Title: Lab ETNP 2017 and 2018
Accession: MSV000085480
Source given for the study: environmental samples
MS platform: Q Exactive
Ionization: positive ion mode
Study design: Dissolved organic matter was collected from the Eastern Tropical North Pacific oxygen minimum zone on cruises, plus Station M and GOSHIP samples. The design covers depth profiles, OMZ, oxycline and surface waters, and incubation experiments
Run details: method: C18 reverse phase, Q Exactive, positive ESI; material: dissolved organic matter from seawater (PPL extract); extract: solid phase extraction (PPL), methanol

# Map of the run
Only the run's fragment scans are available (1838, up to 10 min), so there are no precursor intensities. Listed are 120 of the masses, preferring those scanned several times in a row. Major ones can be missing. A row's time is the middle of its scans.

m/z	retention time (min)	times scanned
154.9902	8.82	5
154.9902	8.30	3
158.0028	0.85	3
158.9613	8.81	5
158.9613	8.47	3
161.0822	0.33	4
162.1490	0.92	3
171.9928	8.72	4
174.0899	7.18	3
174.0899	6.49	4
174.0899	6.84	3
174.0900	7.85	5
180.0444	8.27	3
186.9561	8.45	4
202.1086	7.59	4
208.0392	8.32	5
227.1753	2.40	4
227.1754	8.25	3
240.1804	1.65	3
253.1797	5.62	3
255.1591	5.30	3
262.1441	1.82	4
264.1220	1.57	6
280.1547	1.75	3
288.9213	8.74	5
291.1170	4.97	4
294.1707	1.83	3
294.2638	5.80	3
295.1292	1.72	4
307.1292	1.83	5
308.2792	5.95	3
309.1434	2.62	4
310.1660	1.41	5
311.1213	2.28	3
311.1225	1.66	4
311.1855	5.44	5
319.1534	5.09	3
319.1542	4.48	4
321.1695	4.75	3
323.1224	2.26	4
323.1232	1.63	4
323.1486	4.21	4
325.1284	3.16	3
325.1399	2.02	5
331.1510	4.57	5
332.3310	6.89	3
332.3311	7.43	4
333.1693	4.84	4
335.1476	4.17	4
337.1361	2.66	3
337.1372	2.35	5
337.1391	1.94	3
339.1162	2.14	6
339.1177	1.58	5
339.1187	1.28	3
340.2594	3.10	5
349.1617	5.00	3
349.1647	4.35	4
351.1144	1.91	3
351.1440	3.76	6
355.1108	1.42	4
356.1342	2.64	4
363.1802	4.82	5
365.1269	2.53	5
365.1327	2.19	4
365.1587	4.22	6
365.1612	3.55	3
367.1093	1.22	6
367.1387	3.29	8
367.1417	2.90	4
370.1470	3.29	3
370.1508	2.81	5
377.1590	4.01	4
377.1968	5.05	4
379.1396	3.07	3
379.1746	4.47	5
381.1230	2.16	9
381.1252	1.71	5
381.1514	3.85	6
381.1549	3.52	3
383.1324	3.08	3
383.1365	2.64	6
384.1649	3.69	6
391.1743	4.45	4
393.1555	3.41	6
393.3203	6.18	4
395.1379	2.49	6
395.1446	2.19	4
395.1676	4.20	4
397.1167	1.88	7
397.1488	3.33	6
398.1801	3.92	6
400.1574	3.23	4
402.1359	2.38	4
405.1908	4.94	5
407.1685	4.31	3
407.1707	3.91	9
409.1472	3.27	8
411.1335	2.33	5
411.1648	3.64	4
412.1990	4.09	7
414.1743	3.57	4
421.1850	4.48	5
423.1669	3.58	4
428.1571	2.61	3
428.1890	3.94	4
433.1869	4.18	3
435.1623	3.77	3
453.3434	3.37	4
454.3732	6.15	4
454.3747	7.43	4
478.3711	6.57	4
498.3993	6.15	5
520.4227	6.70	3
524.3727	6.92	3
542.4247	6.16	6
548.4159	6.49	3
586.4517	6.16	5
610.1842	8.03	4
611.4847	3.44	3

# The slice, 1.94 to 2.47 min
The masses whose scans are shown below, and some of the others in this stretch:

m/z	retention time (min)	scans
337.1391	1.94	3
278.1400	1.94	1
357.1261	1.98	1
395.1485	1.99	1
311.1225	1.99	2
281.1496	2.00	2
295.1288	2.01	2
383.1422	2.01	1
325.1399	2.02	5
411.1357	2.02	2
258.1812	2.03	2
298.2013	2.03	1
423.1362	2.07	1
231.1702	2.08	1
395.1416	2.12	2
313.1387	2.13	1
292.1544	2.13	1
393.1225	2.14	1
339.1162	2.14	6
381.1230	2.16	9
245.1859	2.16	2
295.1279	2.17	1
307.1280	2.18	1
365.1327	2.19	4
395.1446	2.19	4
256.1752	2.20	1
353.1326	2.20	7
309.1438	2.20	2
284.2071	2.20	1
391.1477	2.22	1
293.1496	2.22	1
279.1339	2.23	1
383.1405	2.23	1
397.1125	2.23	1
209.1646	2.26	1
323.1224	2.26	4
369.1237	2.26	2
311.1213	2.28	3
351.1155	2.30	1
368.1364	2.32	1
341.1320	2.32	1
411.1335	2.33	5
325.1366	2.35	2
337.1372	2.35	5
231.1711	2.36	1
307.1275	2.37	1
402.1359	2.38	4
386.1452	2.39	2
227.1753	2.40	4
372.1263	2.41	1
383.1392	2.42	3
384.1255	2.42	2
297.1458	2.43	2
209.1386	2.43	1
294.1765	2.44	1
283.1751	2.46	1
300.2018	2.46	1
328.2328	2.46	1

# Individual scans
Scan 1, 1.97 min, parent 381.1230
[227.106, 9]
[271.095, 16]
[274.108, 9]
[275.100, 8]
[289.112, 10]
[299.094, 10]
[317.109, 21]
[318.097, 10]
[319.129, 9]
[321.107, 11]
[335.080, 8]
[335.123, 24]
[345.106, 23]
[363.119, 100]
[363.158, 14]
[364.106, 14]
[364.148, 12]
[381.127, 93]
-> No confident match or formula.

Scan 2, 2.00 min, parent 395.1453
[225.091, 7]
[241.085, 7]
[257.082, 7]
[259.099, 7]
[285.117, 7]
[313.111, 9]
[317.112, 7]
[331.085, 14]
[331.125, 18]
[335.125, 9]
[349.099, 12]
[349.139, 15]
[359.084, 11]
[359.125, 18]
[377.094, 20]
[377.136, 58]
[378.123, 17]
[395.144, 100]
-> Best ion formula, uncertain: C18H23N2O8+. This scan alone may not settle the call.

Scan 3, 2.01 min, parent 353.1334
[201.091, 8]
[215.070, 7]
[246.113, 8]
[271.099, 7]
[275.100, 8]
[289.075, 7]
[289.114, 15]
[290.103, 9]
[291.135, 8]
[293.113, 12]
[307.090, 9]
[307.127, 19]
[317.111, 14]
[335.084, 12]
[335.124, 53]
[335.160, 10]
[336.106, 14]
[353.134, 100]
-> Best ion formula, uncertain: C16H21N2O7+. Estimated probability 0.60.
Annotated peaks: 201.091: C13H13O2+; 215.070: C13H11O3+; 246.113: C14H16NO3+; 275.100: C11H17NO7+•; 290.103: C15H16NO5+; 293.113: C14H17N2O5+; 335.124: C16H19N2O6+; 353.134: C16H21N2O7+ (precursor)

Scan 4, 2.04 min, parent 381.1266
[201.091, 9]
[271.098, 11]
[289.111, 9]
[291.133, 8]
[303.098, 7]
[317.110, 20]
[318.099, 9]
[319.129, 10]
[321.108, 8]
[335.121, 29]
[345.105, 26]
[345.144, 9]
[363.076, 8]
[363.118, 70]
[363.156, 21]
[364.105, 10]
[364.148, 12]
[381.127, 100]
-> Ranked ion formulas (unconfirmed): C18H22FN2O4S+, score 0.14. Mass differences fit 2 H2O to 345.105, CH2O2 to 335.121, CH2O2 + H2O to 317.110.

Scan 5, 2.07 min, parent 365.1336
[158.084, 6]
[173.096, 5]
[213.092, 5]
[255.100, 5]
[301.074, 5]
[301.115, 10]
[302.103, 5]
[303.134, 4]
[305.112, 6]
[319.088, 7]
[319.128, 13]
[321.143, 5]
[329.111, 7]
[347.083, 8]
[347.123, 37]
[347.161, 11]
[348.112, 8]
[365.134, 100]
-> Best ion formula, uncertain: C17H21N2O7+. Estimated probability 0.65.
Annotated peaks: 158.084: C10H10N2+•; 173.096: C12H13O+; 213.092: C14H13O2+; 301.115: C13H19NO7+•; 302.103: C16H16NO5+; 303.134: C16H19N2O4+; 305.112: C15H17N2O5+; 319.128: C16H19N2O5+; 321.143: C16H21N2O5+; 347.123: C17H19N2O6+; 365.134: C17H21N2O7+ (precursor)

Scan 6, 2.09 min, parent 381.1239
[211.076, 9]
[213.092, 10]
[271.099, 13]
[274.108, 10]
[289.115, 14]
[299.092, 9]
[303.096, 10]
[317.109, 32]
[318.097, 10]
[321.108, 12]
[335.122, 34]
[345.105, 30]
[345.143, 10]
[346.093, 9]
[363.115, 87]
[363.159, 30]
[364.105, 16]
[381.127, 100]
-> No annotation.

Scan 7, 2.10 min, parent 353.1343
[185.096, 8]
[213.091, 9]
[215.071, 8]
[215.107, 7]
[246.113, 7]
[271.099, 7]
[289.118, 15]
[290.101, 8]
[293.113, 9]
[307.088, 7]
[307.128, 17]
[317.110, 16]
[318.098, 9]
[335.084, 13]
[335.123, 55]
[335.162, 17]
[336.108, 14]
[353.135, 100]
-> Best ion formula, uncertain: C16H21N2O7+. Estimated probability 0.58.
Annotated peaks: 185.096: C13H13O+; 213.091: C14H13O2+; 215.071: C13H11O3+; 215.107: C14H15O2+; 246.113: C14H16NO3+; 289.118: C15H17N2O4+; 290.101: C15H16NO5+; 293.113: C14H17N2O5+; 307.128: C15H19N2O5+; 318.098: C16H16NO6+; 335.123: C16H19N2O6+; 336.108: C16H18NO7+; 353.135: C16H21N2O7+ (precursor)

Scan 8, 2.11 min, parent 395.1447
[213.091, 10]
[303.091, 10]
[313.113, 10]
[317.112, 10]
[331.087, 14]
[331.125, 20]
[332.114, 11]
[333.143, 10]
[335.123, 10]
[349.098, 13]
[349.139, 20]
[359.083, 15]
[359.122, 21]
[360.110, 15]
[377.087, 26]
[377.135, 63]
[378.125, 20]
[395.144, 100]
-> Best ion formula, uncertain: C18H23N2O8+. Estimated probability 0.81.
Annotated peaks: 213.091: C14H13O2+; 317.112: C16H17N2O5+; 331.125: C14H21NO8+•; 332.114: C17H18NO6+; 333.143: C17H21N2O5+; 335.123: C16H19N2O6+; 349.139: C17H21N2O6+; 359.122: C18H19N2O6+; 377.135: C18H21N2O7+; 395.144: C18H23N2O8+ (precursor)

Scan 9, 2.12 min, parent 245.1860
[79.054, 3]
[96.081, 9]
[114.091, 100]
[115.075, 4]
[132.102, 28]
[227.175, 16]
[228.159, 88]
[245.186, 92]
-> [M+H]+ of C12H24N2O3, probably N-(6-aminohexanoyl)-6-aminohexanoic acid, NCCCCCC(=O)NCCCCCC(=O)O. Estimated probability 0.74. Class: Fatty Acyls.
Annotated peaks: 96.081: C6H10N+; 114.091: C6H12NO+ (piece *C(=O)CCCCCN); 115.075: C6H11O2+ (piece *CCCCCC(=O)O); 132.102: C6H14NO2+ (piece *NCCCCCC(=O)O); 227.175: C12H23N2O2+; 228.159: C12H22NO3+; 245.186: C12H25N2O3+ (precursor)
Possible structures for C12H24N2O3 [M+H]+ (probability): 74% N-(6-aminohexanoyl)-6-aminohexanoic acid, NCCCCCC(=O)NCCCCCC(=O)O; 26% other

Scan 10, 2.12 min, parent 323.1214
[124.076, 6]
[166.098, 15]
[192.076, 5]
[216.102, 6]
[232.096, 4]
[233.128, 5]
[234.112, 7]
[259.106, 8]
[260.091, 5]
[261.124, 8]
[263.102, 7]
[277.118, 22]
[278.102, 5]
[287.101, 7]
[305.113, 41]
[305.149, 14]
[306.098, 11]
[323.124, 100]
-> Mass differences fit 2 H2O to 287.101, CH2O2 + H2O to 259.106. Low-mass fragments fit 166.098 C8H12N3O+, 124.076 C7H10NO+.

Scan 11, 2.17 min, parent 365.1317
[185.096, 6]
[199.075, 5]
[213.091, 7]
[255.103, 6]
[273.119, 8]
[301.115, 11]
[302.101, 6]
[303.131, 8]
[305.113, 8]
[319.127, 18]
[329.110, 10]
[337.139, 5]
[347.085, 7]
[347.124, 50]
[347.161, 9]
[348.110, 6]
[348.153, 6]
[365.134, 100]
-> Likely metal adduct ion. Estimated probability 0.64.

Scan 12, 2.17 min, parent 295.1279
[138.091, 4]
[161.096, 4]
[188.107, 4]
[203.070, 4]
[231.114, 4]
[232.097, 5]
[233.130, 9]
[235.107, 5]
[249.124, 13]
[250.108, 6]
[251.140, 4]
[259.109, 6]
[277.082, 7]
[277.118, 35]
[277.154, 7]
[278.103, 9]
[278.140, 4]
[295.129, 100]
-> Ion formula C14H19N2O5+; adduct and structure open. Estimated probability 1.00.
Annotated peaks: 138.091: C8H12NO+; 161.096: C11H13O+; 188.107: C12H14NO+; 203.070: C12H11O3+; 232.097: C13H14NO3+; 235.107: C12H15N2O3+; 249.124: C13H17N2O3+; 250.108: C13H16NO4+; 251.140: C13H19N2O3+; 277.118: C14H17N2O4+; 278.103: C14H16NO5+; 295.129: C14H19N2O5+ (precursor)

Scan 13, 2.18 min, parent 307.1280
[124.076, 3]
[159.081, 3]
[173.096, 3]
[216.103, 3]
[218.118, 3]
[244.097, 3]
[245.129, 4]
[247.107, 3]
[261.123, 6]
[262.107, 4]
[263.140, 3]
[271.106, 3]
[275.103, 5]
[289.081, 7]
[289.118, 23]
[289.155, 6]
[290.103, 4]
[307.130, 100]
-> Ion formula C15H19N2O5+; adduct and structure open. Estimated probability 1.00.
Annotated peaks: 124.076: C7H10NO+; 159.081: C11H11O+; 173.096: C12H13O+; 218.118: C13H16NO2+; 244.097: C14H14NO3+; 245.129: C14H17N2O2+; 247.107: C13H15N2O3+; 261.123: C14H17N2O3+; 262.107: C14H16NO4+; 263.140: C14H19N2O3+; 275.103: C14H15N2O4+; 289.118: C15H17N2O4+; 290.103: C15H16NO5+; 307.130: C15H19N2O5+ (precursor)

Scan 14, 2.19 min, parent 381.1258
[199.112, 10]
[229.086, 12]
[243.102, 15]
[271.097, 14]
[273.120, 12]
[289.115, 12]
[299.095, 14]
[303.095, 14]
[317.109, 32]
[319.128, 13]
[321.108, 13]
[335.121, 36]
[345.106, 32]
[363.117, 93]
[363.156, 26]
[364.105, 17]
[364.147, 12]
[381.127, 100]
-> Mass differences fit 2 H2O to 345.106, CH2O2 to 335.121, CH2O2 + H2O to 317.109.

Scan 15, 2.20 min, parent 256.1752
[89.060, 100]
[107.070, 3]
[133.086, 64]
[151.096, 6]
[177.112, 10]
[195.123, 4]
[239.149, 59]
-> pentaethylene glycol, OCCOCCOCCOCCOCCO; C10H22O6, [M+NH4]+. No standard was run. Estimated probability 0.91. Class: Organooxygen compounds.
Annotated peaks: 89.060: C4H9O2+ (piece *CCOCCO); 133.086: C6H13O3+ (piece *CCOCCOCCO); 151.096: C6H15O4+ (piece *OCCOCCOCCO); 177.112: C8H17O4+ (piece *CCOCCOCCOCCO); 195.123: C8H19O5+ (piece *OCCOCCOCCOCCO); 239.149: C10H23O6+
Possible structures for C10H22O6 [M+NH4]+ (probability): 91% pentaethylene glycol, OCCOCCOCCOCCOCCO; 9% other

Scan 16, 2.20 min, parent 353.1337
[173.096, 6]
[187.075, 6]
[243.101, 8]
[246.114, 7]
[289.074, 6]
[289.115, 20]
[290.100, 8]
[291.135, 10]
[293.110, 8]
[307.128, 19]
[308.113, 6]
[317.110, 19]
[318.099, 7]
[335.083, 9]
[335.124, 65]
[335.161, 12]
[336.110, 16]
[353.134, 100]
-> Best ion formula, uncertain: C16H21N2O7+. Estimated probability 0.60.
Annotated peaks: 173.096: C12H13O+; 187.075: C12H11O2+; 243.101: C15H15O3+; 246.114: C14H16NO3+; 289.115: C12H19NO7+•; 291.135: C15H19N2O4+; 307.128: C15H19N2O5+; 308.113: C15H18NO6+; 318.099: C16H16NO6+; 335.124: C16H19N2O6+; 353.134: C16H21N2O7+ (precursor)

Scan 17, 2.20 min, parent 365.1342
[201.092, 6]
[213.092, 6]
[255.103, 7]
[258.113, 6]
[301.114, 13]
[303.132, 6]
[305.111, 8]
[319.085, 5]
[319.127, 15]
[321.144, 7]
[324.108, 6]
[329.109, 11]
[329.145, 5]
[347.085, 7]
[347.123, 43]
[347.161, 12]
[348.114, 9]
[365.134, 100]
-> Best ion formula, uncertain: C17H21N2O7+. This ion alone may not settle the call.

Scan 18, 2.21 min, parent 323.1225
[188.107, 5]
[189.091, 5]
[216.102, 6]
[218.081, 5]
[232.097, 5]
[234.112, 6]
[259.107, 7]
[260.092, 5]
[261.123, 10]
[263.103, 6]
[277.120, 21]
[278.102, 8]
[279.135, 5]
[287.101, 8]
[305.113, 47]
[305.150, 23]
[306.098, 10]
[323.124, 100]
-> Ion formula C15H19N2O6+; adduct and structure open. This scan alone may not settle the call. Estimated probability 0.97.
Annotated peaks: 188.107: C12H14NO+; 189.091: C12H13O2+; 216.102: C13H14NO2+; 218.081: C12H12NO3+; 232.097: C13H14NO3+; 234.112: C13H16NO3+; 259.107: C14H15N2O3+; 260.092: C14H14NO4+; 261.123: C14H17N2O3+; 263.103: C13H15N2O4+; 278.102: C14H16NO5+; 279.135: C14H19N2O4+; 305.113: C15H17N2O5+; 306.098: C15H16NO6+; 323.124: C15H19N2O6+ (precursor)

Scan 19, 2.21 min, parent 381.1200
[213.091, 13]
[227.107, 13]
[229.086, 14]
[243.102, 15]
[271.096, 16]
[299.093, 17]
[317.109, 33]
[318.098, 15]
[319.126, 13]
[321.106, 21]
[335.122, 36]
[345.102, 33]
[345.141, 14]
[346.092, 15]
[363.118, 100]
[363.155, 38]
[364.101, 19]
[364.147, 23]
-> Not annotated.

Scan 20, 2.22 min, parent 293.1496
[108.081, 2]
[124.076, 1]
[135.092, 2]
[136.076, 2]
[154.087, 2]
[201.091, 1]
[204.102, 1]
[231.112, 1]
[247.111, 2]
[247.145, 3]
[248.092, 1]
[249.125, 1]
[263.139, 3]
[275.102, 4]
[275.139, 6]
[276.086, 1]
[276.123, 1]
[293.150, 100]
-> Ion formula C15H21N2O4+; adduct and structure open. Estimated probability 0.94.
Annotated peaks: 108.081: C7H10N+; 124.076: C7H10NO+; 135.092: C8H11N2+; 136.076: C8H10NO+; 154.087: C8H12NO2+; 201.091: C13H13O2+; 204.102: C12H14NO2+; 231.112: C13H15N2O2+; 248.092: C13H14NO4+; 263.139: C14H19N2O3+; 275.139: C15H19N2O3+; 276.123: C15H18NO4+; 293.150: C15H21N2O4+ (precursor)

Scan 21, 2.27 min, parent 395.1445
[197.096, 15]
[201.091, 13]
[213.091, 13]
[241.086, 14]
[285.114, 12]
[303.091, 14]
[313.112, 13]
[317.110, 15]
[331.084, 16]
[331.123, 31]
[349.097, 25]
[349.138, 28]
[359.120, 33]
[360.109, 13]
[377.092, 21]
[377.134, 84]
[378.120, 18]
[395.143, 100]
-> Best ion formula, uncertain: C18H23N2O8+. This scan alone may not settle the call. Estimated probability 0.87.
Annotated peaks: 197.096: C14H13O+; 201.091: C13H13O2+; 213.091: C14H13O2+; 241.086: C15H13O3+; 317.110: C13H19NO8+•; 349.138: C17H21N2O6+; 360.109: C18H18NO7+; 377.134: C18H21N2O7+; 378.120: C18H20NO8+; 395.143: C18H23N2O8+ (precursor)

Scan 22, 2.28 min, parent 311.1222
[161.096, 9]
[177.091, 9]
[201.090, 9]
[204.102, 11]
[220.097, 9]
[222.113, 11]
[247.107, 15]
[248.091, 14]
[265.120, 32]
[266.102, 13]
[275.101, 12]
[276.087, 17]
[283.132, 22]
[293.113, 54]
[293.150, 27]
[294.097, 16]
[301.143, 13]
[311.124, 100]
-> Likely formula C14H18N2O6 ([M+H]+, ion C14H19N2O6+). Estimated probability 0.83. Class: Carboxylic acids and derivatives. This scan alone may not settle the call.
Annotated peaks: 161.096: C11H13O+; 177.091: C11H13O2+; 201.090: C13H13O2+; 204.102: C12H14NO2+; 220.097: C12H14NO3+; 222.113: C12H16NO3+; 247.107: C13H15N2O3+; 248.091: C13H14NO4+; 266.102: C13H16NO5+; 276.087: C14H14NO5+; 293.113: C14H17N2O5+; 294.097: C14H16NO6+; 311.124: C14H19N2O6+ (precursor)
Possible structures for C14H18N2O6 [M+H]+ (probability): 14% NC(=O)CCC(NC(Cc1ccc(O)cc1)C(=O)O)C(=O)O; 86% other

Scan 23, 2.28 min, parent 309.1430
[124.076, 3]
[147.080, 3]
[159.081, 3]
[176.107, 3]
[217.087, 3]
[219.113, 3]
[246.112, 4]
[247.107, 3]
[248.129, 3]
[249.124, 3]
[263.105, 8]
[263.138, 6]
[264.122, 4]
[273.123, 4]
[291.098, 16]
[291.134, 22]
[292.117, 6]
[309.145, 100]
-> Ion formula C15H21N2O5+; adduct and structure open. Estimated probability 0.99.
Annotated peaks: 124.076: C7H10NO+; 147.080: C10H11O+; 159.081: C11H11O+; 176.107: C11H14NO+; 217.087: C13H13O3+; 219.113: C12H15N2O2+; 246.112: C14H16NO3+; 247.107: C13H15N2O3+; 248.129: C14H18NO3+; 249.124: C13H17N2O3+; 263.138: C14H19N2O3+; 273.123: C15H17N2O3+; 291.134: C15H19N2O4+; 292.117: C15H18NO5+; 309.145: C15H21N2O5+ (precursor)

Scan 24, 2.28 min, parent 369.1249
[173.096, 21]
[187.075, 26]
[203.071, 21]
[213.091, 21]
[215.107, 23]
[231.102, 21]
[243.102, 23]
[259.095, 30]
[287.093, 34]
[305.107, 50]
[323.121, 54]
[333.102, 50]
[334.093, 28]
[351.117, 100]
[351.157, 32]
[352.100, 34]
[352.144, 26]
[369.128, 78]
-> Mass differences fit CH2O2 to 323.121.

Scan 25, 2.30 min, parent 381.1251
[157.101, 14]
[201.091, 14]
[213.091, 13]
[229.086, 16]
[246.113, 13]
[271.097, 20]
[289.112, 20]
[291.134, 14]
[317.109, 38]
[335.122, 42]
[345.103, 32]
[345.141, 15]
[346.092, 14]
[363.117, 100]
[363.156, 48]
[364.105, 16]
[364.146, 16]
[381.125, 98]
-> Mass differences fit CH2O2 + H2O to 317.109. Low-mass fragments fit 157.101 C12H13+.

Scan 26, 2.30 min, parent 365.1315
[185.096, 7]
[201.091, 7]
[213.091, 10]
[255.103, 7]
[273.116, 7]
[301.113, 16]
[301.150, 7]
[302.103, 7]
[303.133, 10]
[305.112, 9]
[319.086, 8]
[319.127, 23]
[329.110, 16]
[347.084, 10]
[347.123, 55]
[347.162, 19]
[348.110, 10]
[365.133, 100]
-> Best ion formula, uncertain: C15H22N2NaO7+. This ion alone may not settle the call.

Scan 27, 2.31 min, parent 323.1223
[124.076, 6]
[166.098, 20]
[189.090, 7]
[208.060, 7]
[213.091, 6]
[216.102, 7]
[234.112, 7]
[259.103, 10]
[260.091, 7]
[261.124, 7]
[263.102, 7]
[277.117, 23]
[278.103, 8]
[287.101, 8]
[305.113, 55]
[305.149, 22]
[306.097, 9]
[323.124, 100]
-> Ion formula C15H19N2O6+; adduct and structure open. Estimated probability 0.99.
Annotated peaks: 124.076: C7H10NO+; 189.090: C12H13O2+; 208.060: C10H10NO4+; 213.091: C14H13O2+; 216.102: C13H14NO2+; 234.112: C13H16NO3+; 260.091: C14H14NO4+; 261.124: C14H17N2O3+; 263.102: C13H15N2O4+; 278.103: C14H16NO5+; 305.113: C15H17N2O5+; 306.097: C15H16NO6+; 323.124: C15H19N2O6+ (precursor)

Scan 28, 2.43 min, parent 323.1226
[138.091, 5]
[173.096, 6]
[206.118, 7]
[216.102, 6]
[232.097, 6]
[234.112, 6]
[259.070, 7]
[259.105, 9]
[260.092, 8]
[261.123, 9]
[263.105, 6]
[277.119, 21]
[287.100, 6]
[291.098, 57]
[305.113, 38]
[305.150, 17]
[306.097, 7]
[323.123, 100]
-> Ion formula C15H19N2O6+; adduct and structure open. Estimated probability 0.99.
Annotated peaks: 138.091: C8H12NO+; 173.096: C12H13O+; 206.118: C12H16NO2+; 216.102: C13H14NO2+; 232.097: C13H14NO3+; 234.112: C13H16NO3+; 259.070: C13H11N2O4+; 259.105: C11H17NO6+•; 260.092: C14H14NO4+; 261.123: C14H17N2O3+; 277.119: C14H17N2O4+; 291.098: C14H15N2O5+; 305.113: C15H17N2O5+; 306.097: C15H16NO6+; 323.123: C15H19N2O6+ (precursor)

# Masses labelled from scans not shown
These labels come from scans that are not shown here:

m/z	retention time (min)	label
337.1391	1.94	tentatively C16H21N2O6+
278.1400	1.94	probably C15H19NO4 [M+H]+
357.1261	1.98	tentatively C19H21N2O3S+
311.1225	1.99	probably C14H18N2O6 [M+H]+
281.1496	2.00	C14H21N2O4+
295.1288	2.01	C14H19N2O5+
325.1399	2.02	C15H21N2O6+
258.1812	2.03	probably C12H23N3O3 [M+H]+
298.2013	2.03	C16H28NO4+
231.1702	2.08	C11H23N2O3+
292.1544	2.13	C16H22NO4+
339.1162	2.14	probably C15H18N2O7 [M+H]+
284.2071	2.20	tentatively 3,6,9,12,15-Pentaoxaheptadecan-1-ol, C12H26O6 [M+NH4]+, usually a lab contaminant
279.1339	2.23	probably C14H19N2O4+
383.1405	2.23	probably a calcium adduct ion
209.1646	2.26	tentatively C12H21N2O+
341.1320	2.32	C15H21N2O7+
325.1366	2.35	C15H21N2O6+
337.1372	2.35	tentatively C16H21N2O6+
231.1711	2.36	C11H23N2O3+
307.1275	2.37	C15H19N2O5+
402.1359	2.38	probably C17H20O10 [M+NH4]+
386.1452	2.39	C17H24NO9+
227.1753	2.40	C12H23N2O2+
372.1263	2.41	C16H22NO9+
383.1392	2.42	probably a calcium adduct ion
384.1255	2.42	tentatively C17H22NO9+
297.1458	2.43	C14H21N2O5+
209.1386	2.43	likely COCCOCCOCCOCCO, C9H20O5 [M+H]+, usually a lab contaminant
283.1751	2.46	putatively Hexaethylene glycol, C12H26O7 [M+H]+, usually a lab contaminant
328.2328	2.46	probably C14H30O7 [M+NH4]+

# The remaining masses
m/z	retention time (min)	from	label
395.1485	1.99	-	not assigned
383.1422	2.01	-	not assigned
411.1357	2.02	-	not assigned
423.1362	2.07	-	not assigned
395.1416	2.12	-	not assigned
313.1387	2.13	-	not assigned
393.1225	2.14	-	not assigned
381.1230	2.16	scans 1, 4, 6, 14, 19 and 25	not assigned
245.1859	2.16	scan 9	likely N-(6-aminohexanoyl)-6-aminohexanoic acid, C12H24N2O3 [M+H]+, usually a lab contaminant
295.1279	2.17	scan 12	C14H19N2O5+
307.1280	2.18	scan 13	C15H19N2O5+
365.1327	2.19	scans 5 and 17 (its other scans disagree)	tentatively C17H21N2O7+
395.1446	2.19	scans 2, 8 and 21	tentatively C18H23N2O8+
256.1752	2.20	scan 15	pentaethylene glycol, C10H22O6 [M+NH4]+, usually a lab contaminant
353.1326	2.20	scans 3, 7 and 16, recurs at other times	tentatively C16H21N2O7+ (perhaps background, or a peak's tail)
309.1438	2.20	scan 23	C15H21N2O5+
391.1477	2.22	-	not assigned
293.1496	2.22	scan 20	C15H21N2O4+
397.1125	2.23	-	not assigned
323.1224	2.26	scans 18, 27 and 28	probably C15H19N2O6+
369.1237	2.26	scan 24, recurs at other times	not assigned (perhaps background, or a peak's tail)
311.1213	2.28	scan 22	probably C14H18N2O6 [M+H]+
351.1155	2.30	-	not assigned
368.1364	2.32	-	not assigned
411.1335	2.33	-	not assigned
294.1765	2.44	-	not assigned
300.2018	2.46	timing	probably [M+NH4]+ of the molecule that gives 283.1751 (putatively Hexaethylene glycol), usually a lab contaminant

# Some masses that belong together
- At 2.46 min, 2 masses probably come from one molecule, putatively Hexaethylene glycol (C12H26O7), usually a lab contaminant: 283.1751 [M+H]+ and 300.2018 [M+NH4]+.